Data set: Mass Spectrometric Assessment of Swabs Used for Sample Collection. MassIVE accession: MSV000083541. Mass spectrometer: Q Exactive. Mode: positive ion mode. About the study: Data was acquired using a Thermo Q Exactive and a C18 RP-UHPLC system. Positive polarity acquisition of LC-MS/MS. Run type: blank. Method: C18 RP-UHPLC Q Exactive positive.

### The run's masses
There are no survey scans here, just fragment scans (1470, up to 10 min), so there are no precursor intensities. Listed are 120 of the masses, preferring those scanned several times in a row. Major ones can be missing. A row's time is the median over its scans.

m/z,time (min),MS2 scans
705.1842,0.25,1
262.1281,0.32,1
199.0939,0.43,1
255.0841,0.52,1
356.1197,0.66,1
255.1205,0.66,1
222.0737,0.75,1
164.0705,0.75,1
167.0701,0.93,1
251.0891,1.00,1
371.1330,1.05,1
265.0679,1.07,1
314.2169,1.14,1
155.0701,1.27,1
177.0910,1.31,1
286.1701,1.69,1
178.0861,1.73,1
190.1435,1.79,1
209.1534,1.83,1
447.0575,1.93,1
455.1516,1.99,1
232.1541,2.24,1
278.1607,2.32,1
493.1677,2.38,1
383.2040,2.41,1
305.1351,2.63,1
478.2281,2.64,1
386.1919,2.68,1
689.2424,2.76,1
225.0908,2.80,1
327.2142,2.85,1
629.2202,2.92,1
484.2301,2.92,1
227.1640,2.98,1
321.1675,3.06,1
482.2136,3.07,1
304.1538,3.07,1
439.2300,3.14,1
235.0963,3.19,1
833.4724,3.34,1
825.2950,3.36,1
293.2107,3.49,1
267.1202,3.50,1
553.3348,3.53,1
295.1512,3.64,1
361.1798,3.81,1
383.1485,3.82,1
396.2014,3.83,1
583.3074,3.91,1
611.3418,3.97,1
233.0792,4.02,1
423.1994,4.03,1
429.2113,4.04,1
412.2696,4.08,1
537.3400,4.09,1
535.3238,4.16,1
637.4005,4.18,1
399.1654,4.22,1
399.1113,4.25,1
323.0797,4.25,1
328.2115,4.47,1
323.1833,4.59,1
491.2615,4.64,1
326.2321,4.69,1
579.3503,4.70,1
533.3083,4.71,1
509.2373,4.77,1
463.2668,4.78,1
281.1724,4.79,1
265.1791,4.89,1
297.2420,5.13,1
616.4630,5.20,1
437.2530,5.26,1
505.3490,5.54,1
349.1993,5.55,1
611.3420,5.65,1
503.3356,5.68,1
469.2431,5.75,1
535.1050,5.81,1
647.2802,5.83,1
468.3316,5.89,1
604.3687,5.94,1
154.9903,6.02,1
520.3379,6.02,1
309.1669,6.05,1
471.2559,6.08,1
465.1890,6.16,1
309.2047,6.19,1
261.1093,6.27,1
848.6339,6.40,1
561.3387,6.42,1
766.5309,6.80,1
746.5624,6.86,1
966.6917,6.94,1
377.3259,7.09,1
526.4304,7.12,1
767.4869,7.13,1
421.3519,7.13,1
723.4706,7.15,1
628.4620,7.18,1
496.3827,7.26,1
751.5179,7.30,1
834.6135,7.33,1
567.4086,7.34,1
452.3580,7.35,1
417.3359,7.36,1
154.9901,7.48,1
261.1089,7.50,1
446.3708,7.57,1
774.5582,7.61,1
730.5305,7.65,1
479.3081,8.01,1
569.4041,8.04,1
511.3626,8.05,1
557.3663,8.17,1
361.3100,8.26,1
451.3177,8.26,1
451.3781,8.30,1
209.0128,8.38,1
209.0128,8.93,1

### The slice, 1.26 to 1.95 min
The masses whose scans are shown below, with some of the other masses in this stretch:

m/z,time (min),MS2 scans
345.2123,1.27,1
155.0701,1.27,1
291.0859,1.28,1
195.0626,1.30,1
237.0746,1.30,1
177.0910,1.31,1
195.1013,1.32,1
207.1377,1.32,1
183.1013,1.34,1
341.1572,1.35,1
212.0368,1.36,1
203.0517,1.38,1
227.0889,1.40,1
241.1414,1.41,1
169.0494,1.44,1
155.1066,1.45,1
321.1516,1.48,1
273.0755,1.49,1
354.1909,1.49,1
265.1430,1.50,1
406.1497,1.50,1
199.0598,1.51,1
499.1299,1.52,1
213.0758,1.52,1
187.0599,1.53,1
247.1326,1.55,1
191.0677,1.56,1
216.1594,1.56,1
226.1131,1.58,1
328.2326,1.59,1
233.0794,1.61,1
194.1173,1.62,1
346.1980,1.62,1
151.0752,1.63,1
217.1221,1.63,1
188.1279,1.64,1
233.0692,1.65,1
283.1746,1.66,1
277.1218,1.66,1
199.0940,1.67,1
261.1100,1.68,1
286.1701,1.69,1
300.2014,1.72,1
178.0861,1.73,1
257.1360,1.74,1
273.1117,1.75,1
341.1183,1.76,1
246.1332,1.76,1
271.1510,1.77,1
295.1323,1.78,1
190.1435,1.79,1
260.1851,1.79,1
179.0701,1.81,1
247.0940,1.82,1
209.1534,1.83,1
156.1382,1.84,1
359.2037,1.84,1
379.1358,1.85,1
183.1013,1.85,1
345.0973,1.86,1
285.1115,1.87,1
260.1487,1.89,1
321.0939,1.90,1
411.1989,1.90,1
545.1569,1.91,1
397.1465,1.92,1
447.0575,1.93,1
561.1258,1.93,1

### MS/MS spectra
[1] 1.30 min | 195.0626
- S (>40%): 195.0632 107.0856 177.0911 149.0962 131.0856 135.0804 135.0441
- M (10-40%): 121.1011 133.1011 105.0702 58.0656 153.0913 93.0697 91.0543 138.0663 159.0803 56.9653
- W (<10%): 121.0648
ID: Fragments with one fitting formula: 138.0663 C6H8N3O+, 93.0697 C7H9+.

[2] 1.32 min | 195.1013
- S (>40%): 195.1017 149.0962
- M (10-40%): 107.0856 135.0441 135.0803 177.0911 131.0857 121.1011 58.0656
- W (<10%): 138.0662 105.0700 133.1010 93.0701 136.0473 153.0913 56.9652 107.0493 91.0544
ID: Ion C11H15O3+, likely [M+H]+ of C11H14O3; structure open. Estimated probability 0.88.
Possible structures for C11H14O3 [M+H]+ (probability):
- 0.19 Galiellalactone, CC1C=C2C(=O)OC3CCC(C1)C23O
- 0.06 Dehydrololiolide, (R)-, CC1(C)CC(=O)CC2(C)OC(=O)C=C12
- 0.04 4a,5-dimethyl-4,5,6,7-tetrahydroisochromene-1,3-dione, CC1CCC=C2C(=O)OC(=O)CC21C
- 0.03 8-methyl-2-oxatricyclo[6.3.0.01,5]undecane-3,9-dione, CC12CCC3CC(=O)OC31CCC2=O
- 0.68 not listed
Assigned peaks:
- 91.0544 C7H7+
- 93.0701 C7H9+
- 105.0700 C8H9+ (C3H6O3 lost)
- 107.0493 C7H7O+ (C4H8O2 lost)
- 107.0856 C8H11+ (C3H4O3 lost)
- 121.1011 C9H13+ (C2H2O3 lost)
- 131.0857 C10H11+ (CH2O2 + H2O lost)
- 133.1010 C10H13+ (CH2O3 lost)
- 135.0441 C8H7O2+ (C3H8O lost)
- 135.0803 C9H11O+ (C2H4O2 lost)
- 149.0962 C10H13O+ (CH2O2 lost)
- 153.0913 C9H13O2+ (C2H2O lost)
- 177.0911 C11H13O2+ (H2O lost)
- 195.1017 precursor

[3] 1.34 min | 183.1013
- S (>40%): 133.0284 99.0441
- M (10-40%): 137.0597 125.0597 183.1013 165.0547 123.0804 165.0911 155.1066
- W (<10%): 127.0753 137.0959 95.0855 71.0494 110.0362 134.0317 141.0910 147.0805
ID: Ion C10H15O3+, likely [M+H]+ of C10H14O3; structure open. Estimated probability 0.84.
Assigned peaks:
- 71.0494 C4H7O+
- 95.0855 C7H11+ (C3H4O3 lost)
- 99.0441 C5H7O2+ (C5H8O lost)
- 123.0804 C8H11O+ (C2H4O2 lost)
- 125.0597 C7H9O2+ (C3H6O lost)
- 127.0753 C7H11O2+ (C3H4O lost)
- 137.0597 C8H9O2+ (C2H6O lost)
- 137.0959 C9H13O+ (CH2O2 lost)
- 141.0910 C8H13O2+ (C2H2O lost)
- 147.0805 C10H11O+ (2 H2O lost)
- 155.1066 C9H15O2+ (CO lost)
- 165.0911 C10H13O2+ (H2O lost)
- 183.1013 precursor

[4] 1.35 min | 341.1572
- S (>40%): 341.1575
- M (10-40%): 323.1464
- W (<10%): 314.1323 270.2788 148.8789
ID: Ion formula probably C15H26NaO7+. Estimated probability 0.51.
Assigned peaks:
- 323.1464 C15H24NaO6+ (H2O lost)
- 341.1575 precursor

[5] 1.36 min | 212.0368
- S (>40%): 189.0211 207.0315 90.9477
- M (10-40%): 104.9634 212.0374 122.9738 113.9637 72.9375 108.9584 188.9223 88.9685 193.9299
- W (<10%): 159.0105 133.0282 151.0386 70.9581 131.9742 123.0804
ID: Likely iron adduct ion: FeC8H14NO2+. Estimated probability 0.92.

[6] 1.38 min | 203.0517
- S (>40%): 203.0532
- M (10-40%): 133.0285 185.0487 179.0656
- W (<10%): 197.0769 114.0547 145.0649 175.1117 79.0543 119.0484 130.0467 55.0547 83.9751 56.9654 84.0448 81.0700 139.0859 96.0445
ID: Fragments with one fitting formula: 79.0543 C6H7+.

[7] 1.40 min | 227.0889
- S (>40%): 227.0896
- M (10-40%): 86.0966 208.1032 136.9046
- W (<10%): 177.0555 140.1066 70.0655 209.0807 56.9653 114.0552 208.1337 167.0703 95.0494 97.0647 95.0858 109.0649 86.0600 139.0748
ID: Fragments with one fitting formula: 97.0647 C6H9O+, 95.0858 C7H11+, 86.0600 C4H8NO+, 70.0655 C4H8N+.

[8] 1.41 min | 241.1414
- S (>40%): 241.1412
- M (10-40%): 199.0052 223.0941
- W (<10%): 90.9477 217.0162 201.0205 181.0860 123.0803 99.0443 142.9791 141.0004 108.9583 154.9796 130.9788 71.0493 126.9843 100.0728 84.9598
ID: Fragments with one fitting formula: 123.0803 C8H11O+, 71.0493 C4H7O+.

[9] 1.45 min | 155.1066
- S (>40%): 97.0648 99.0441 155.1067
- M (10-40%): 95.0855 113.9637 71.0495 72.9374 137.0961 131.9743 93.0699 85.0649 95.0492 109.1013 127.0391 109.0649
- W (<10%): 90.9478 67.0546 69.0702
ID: Ion C9H15O2+, likely [M+H]+ of C9H14O2; structure open. Estimated probability 0.86.
Assigned peaks:
- 67.0546 C5H7+ (C4H8O2 lost)
- 69.0702 C5H9+ (C4H6O2 lost)
- 71.0495 C4H7O+ (C5H8O lost)
- 85.0649 C5H9O+ (C4H6O lost)
- 93.0699 C7H9+ (C2H6O2 lost)
- 95.0492 C6H7O+ (C3H8O lost)
- 95.0855 C7H11+ (C2H4O2 lost)
- 97.0648 C6H9O+ (C3H6O lost)
- 99.0441 C5H7O2+ (C4H8 lost)
- 109.0649 C7H9O+ (C2H6O lost)
- 109.1013 C8H13+ (CH2O2 lost)
- 137.0961 C9H13O+ (H2O lost)
- 155.1067 precursor

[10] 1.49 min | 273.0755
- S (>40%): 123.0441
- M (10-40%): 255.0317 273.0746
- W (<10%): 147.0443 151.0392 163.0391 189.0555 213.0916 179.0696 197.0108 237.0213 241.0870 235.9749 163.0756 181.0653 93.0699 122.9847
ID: Ion formula C15H13O5+; adduct and structure open. Estimated probability 1.00.
Assigned peaks:
- 93.0699 C7H9+
- 123.0441 C7H7O2+
- 147.0443 C9H7O2+
- 151.0392 C8H7O3+
- 163.0391 C9H7O3+
- 181.0653 C13H9O+ (C2H4O4 lost)
- 189.0555 C11H9O3+ (C4H4O2 lost)
- 273.0746 precursor

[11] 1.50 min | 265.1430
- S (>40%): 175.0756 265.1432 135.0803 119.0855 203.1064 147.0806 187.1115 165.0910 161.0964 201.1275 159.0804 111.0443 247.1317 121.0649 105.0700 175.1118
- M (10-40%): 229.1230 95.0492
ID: Ion formula C15H21O4+; adduct and structure open. Estimated probability 1.00.
Assigned peaks:
- 95.0492 C6H7O+
- 105.0700 C8H9+
- 111.0443 C6H7O2+
- 119.0855 C9H11+
- 121.0649 C8H9O+
- 135.0803 C9H11O+
- 147.0806 C10H11O+
- 159.0804 C11H11O+
- 161.0964 C11H13O+
- 165.0910 C10H13O2+
- 175.0756 C11H11O2+ (C4H10O2 lost)
- 175.1118 C12H15O+ (C3H6O3 lost)
- 187.1115 C13H15O+ (C2H6O3 lost)
- 201.1275 C14H17O+ (CH2O2 + H2O lost)
- 203.1064 C13H15O2+ (C2H6O2 lost)
- 229.1230 C15H17O2+ (2 H2O lost)
- 265.1432 precursor

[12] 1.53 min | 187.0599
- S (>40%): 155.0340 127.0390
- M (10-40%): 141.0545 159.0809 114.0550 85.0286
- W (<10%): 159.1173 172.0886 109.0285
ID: Ion C8H11O5+, likely [M+H]+ of C8H10O5; structure open. Estimated probability 0.94.
Possible structures for C8H10O5 [M+H]+ (probability):
- 0.05 dimethyl (2Z,4E)-2-hydroxyhexa-2,4-dienedioate, COC(=O)C=CC=C(O)C(=O)OC
- 0.05 4R-Talactone B, COC(=O)CC1=C(O)C(=O)OC1C
- 0.90 not listed
Assigned peaks:
- 85.0286 C4H5O2+
- 109.0285 C6H5O2+ (C2H6O3 lost)
- 127.0390 C6H7O3+ (C2H4O2 lost)
- 141.0545 C7H9O3+ (CH2O2 lost)
- 155.0340 C7H7O4+ (CH4O lost)

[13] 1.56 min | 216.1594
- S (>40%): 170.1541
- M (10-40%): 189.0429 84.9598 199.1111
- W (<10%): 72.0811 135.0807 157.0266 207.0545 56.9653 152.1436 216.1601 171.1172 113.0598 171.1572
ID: Ion C11H22NO3+, likely [M+H]+ of C11H21NO3; structure open. Estimated probability 0.96.
Assigned peaks:
- 72.0811 C4H10N+
- 113.0598 C6H9O2+
- 135.0807 C9H11O+
- 152.1436 C10H18N+ (CH2O2 + H2O lost)
- 170.1541 C10H20NO+ (CH2O2 lost)
- 216.1601 precursor

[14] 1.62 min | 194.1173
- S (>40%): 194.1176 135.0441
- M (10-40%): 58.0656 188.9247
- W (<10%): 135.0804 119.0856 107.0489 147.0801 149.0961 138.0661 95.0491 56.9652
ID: Ion formula C11H16NO2+; adduct and structure open. Estimated probability 0.99.
Assigned peaks:
- 95.0491 C6H7O+ (C5H9NO lost)
- 107.0489 C7H7O+ (C4H9NO lost)
- 119.0856 C9H11+ (C2H5NO2 lost)
- 135.0441 C8H7O2+ (C3H9N lost)
- 135.0804 C9H11O+ (C2H5NO lost)
- 147.0801 C10H11O+ (CH5NO lost)
- 149.0961 C10H13O+ (CH3NO lost)
- 194.1176 precursor

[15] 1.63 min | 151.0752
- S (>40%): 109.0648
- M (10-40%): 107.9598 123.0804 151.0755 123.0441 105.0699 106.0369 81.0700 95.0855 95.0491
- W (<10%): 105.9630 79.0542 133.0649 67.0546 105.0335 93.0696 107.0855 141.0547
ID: Ion formula C9H11O2+; adduct and structure open. Estimated probability 1.00.
Assigned peaks:
- 67.0546 C5H7+ (C4H4O2 lost)
- 79.0542 C6H7+ (C3H4O2 lost)
- 81.0700 C6H9+ (C3H2O2 lost)
- 93.0696 C7H9+ (C2H2O2 lost)
- 95.0491 C6H7O+ (C3H4O lost)
- 95.0855 C7H11+ (C2O2 lost)
- 105.0335 C7H5O+ (C2H6O lost)
- 105.0699 C8H9+ (CH2O2 lost)
- 107.0855 C8H11+ (CO2 lost)
- 109.0648 C7H9O+ (C2H2O lost)
- 123.0441 C7H7O2+ (C2H4 lost)
- 123.0804 C8H11O+ (CO lost)
- 133.0649 C9H9O+ (H2O lost)
- 151.0755 precursor

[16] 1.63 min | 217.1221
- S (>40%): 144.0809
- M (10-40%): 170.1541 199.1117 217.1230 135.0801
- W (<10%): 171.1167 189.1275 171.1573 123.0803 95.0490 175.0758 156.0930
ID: Ion formula C14H17O2+; adduct and structure open. Some main peaks are unassigned, so the spectrum may be mixed.

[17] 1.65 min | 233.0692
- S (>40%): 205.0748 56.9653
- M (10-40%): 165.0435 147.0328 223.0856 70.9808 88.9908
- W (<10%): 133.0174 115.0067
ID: Likely calcium adduct ion: CaC8H17O5+. Estimated probability 0.78.

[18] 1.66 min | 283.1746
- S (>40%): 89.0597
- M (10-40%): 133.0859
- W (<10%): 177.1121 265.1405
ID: [M+H]+, C12H26O7, C(COCCOCCOCCOCCO)OCCO, Hexaethylene glycol [level 2]. Belongs to Organic oxygen compounds > Organooxygen compounds.
Assigned peaks:
- 89.0597 C4H9O2+ from *CCOCCO
- 133.0859 C6H13O3+ from *CCOCCOCCO
- 177.1121 C8H17O4+ from *CCOCCOCCOCCO

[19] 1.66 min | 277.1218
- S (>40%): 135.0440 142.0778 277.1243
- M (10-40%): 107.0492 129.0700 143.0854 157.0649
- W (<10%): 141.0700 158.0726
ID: Ion formula C19H17O2+; adduct and structure open. Estimated probability 0.99.
Assigned peaks:
- 107.0492 C7H7O+
- 129.0700 C10H9+
- 135.0440 C8H7O2+
- 141.0700 C11H9+
- 142.0778 C11H10+•
- 143.0854 C11H11+
- 157.0649 C11H9O+
- 277.1243 precursor

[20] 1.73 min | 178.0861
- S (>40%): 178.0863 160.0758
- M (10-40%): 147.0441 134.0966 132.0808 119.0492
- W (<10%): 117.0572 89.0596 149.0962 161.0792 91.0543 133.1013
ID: Ion C10H12NO2+, likely [M+H]+ of C10H11NO2; structure open. Estimated probability 0.88.
Possible structures for C10H11NO2 [M+H]+ (probability):
- 0.06 CN1CC23CC1C=CC2=CC(=O)O3
- 0.06 3-(methylaminomethyl)-3H-2-benzofuran-1-one, CNCC1OC(=O)c2ccccc21
- 0.88 not listed
Assigned peaks:
- 91.0543 C7H7+ (C3H5NO2 lost)
- 119.0492 C8H7O+ (C2H5NO lost)
- 132.0808 C9H10N+ (CH2O2 lost)
- 134.0966 C9H12N+ (CO2 lost)
- 147.0441 C9H7O2+ (CH5N lost)
- 160.0758 C10H10NO+ (H2O lost)
- 178.0863 precursor

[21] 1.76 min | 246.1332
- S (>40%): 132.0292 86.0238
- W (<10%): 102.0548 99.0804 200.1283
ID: Ion C11H20NO5+, likely [M+H]+ of C11H19NO5; structure open. Estimated probability 0.98. Likely class: Carboxylic acids and derivatives.
Possible structures for C11H19NO5 [M+H]+ (probability):
- 0.20 CCCCCC(=O)CC(NCC(=O)O)C(=O)O (in silico)
- 0.80 not listed
Assigned peaks:
- 86.0238 C3H4NO2+
- 99.0804 C6H11O+
- 102.0548 C4H8NO2+
- 132.0292 C4H6NO4+
- 200.1283 C10H18NO3+ (CH2O2 lost)

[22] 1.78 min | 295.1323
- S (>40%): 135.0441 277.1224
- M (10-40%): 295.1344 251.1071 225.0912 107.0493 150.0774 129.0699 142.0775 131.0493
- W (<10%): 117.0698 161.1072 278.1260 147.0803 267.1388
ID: Ion formula C19H19O3+; adduct and structure open. Estimated probability 1.00.
Assigned peaks:
- 107.0493 C7H7O+
- 117.0698 C9H9+
- 129.0699 C10H9+
- 131.0493 C9H7O+
- 135.0441 C8H7O2+
- 142.0775 C11H10+•
- 147.0803 C10H11O+
- 225.0912 C15H13O2+ (C4H6O lost)
- 251.1071 C17H15O2+ (C2H4O lost)
- 267.1388 C18H19O2+ (CO lost)
- 277.1224 C19H17O2+ (H2O lost)
- 295.1344 precursor

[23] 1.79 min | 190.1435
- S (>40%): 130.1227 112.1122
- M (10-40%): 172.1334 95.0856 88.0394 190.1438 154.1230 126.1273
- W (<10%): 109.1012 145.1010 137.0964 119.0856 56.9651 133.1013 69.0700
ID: Ion C9H20NO3+, likely [M+H]+ of C9H19NO3; structure open. Estimated probability 0.98. Likely class: Carboxylic acids and derivatives.
Possible structures for C9H19NO3 [M+H]+ (probability):
- 0.19 CCCCCC(O)C(N)CC(=O)O (in silico)
- 0.03 CCCCC(O)CC(N)CC(=O)O (in silico)
- 0.78 not listed
Assigned peaks:
- 69.0700 C5H9+
- 88.0394 C3H6NO2+
- 95.0856 C7H11+
- 109.1012 C8H13+
- 112.1122 C7H14N+ (C2H6O3 lost)
- 119.0856 C9H11+
- 126.1273 C8H16N+ (CH2O2 + H2O lost)
- 130.1227 C7H16NO+ (C2H4O2 lost)
- 137.0964 C9H13O+ (2 H2O + NH3 lost)
- 154.1230 C9H16NO+ (2 H2O lost)
- 172.1334 C9H18NO2+ (H2O lost)
- 190.1438 precursor

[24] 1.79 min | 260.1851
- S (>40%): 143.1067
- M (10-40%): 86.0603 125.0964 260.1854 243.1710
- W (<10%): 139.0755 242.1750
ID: Ion formula C13H26NO4+; adduct and structure open. Estimated probability 0.99.
Assigned peaks:
- 86.0603 C4H8NO+
- 125.0964 C8H13O+
- 139.0755 C8H11O2+
- 143.1067 C8H15O2+
- 242.1750 C13H24NO3+ (H2O lost)
- 260.1854 precursor

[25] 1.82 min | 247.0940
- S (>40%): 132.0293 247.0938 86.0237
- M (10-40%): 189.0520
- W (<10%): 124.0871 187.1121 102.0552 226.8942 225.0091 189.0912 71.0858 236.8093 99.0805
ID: Ion formula probably C12H16NaO4+. Another ion of the same compound would help confirm this. Some main peaks are unassigned, so the spectrum may be mixed.

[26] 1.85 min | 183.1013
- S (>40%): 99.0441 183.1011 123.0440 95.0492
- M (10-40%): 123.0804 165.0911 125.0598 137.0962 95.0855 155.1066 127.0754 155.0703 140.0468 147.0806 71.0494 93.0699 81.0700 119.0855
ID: Ion formula C10H15O3+; adduct and structure open. Estimated probability 0.97.
Assigned peaks:
- 71.0494 C4H7O+
- 81.0700 C6H9+
- 93.0699 C7H9+ (C3H6O3 lost)
- 95.0492 C6H7O+ (C4H8O2 lost)
- 95.0855 C7H11+ (C3H4O3 lost)
- 99.0441 C5H7O2+ (C5H8O lost)
- 119.0855 C9H11+ (CH2O2 + H2O lost)
- 123.0440 C7H7O2+ (C3H8O lost)
- 123.0804 C8H11O+ (C2H4O2 lost)
- 125.0598 C7H9O2+ (C3H6O lost)
- 127.0754 C7H11O2+ (C3H4O lost)
- 137.0962 C9H13O+ (CH2O2 lost)
- 140.0468 C7H8O3+•
- 147.0806 C10H11O+ (2 H2O lost)
- 155.0703 C8H11O3+ (C2H4 lost)
- 155.1066 C9H15O2+ (CO lost)
- 165.0911 C10H13O2+ (H2O lost)
- 183.1011 precursor

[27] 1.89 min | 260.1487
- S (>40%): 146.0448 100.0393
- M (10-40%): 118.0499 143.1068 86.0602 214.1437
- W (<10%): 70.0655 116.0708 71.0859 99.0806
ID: Ion C12H22NO5+, likely [M+H]+ of C12H21NO5; structure open. Estimated probability 0.93. Likely class: Carboxylic acids and derivatives.
Assigned peaks:
- 70.0655 C4H8N+
- 71.0859 C5H11+
- 86.0602 C4H8NO+
- 99.0806 C6H11O+
- 100.0393 C4H6NO2+
- 116.0708 C5H10NO2+
- 118.0499 C4H8NO3+
- 143.1068 C8H15O2+
- 146.0448 C5H8NO4+
- 214.1437 C11H20NO3+ (CH2O2 lost)

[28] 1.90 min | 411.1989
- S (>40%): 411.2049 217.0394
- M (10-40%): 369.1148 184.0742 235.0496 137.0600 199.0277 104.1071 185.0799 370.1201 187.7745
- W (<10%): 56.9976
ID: Fragments with one fitting formula: 137.0600 C8H9O2+, 104.1071 C5H14NO+, 56.9976 C2HO2+.

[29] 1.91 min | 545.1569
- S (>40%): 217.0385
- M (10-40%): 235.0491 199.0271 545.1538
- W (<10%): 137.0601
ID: No confident match or formula.

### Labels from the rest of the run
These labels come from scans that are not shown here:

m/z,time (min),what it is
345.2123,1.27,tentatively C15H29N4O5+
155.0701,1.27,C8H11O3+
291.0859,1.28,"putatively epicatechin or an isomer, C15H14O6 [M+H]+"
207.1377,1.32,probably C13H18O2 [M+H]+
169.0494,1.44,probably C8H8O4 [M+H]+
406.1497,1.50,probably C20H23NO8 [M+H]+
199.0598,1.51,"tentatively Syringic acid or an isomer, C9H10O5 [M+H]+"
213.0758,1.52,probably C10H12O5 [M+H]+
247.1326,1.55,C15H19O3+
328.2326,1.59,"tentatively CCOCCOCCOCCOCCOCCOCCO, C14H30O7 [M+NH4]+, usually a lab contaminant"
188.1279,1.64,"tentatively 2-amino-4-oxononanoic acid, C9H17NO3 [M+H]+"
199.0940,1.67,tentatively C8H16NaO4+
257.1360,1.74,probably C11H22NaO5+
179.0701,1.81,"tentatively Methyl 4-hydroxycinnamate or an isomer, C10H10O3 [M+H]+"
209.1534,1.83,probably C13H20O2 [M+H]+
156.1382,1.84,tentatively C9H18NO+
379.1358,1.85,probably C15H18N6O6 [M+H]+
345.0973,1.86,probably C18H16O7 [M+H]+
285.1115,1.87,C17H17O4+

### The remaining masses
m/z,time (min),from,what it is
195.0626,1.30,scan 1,no label
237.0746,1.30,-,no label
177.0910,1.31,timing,probably [M+H-H2O]+ of the molecule that gives 195.1013 (C11H14O3)
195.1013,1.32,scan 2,probably C11H14O3 [M+H]+
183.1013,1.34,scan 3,probably C10H14O3 [M+H]+
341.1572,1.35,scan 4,tentatively C15H26NaO7+
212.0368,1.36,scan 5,probably an iron adduct ion
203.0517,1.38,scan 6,no label
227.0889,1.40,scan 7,no label
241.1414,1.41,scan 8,no label
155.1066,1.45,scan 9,probably C9H14O2 [M+H]+
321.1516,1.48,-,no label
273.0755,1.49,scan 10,C15H13O5+
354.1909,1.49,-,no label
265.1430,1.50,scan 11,C15H21O4+
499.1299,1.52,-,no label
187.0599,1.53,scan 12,probably C8H10O5 [M+H]+
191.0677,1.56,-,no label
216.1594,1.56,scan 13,probably C11H21NO3 [M+H]+
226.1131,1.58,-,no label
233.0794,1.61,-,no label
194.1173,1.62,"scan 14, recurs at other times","C11H16NO2+ (perhaps background, or a peak's tail)"
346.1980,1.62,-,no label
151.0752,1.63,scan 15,C9H11O2+
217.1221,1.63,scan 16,probably C14H17O2+ (the spectrum may be mixed)
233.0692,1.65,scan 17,probably a calcium adduct ion
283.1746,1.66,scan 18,"putatively Hexaethylene glycol, C12H26O7 [M+H]+, usually a lab contaminant"
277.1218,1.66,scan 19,C19H17O2+
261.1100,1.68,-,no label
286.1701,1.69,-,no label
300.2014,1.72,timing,"probably [M+NH4]+ of the molecule that gives 283.1746 (putatively Hexaethylene glycol), usually a lab contaminant"
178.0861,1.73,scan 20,probably C10H11NO2 [M+H]+
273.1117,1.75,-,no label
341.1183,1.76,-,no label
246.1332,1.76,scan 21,probably C11H19NO5 [M+H]+
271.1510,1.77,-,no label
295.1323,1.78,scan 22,C19H19O3+
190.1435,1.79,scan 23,probably C9H19NO3 [M+H]+
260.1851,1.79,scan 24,C13H26NO4+
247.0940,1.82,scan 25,tentatively C12H16NaO4+ (the spectrum may be mixed)
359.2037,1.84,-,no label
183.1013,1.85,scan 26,C10H15O3+
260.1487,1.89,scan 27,probably C12H21NO5 [M+H]+
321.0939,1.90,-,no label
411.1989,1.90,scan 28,no label
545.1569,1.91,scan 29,no label
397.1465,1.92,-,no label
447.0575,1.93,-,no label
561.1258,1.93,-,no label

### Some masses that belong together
- At 1.32 min, 2 masses probably come from one molecule, C11H14O3: 195.1013 [M+H]+ and 177.0910 [M+H-H2O]+.
- At 1.66 min, 2 masses probably come from one molecule, putatively Hexaethylene glycol (C12H26O7), usually a lab contaminant: 283.1746 [M+H]+ and 300.2014 [M+NH4]+.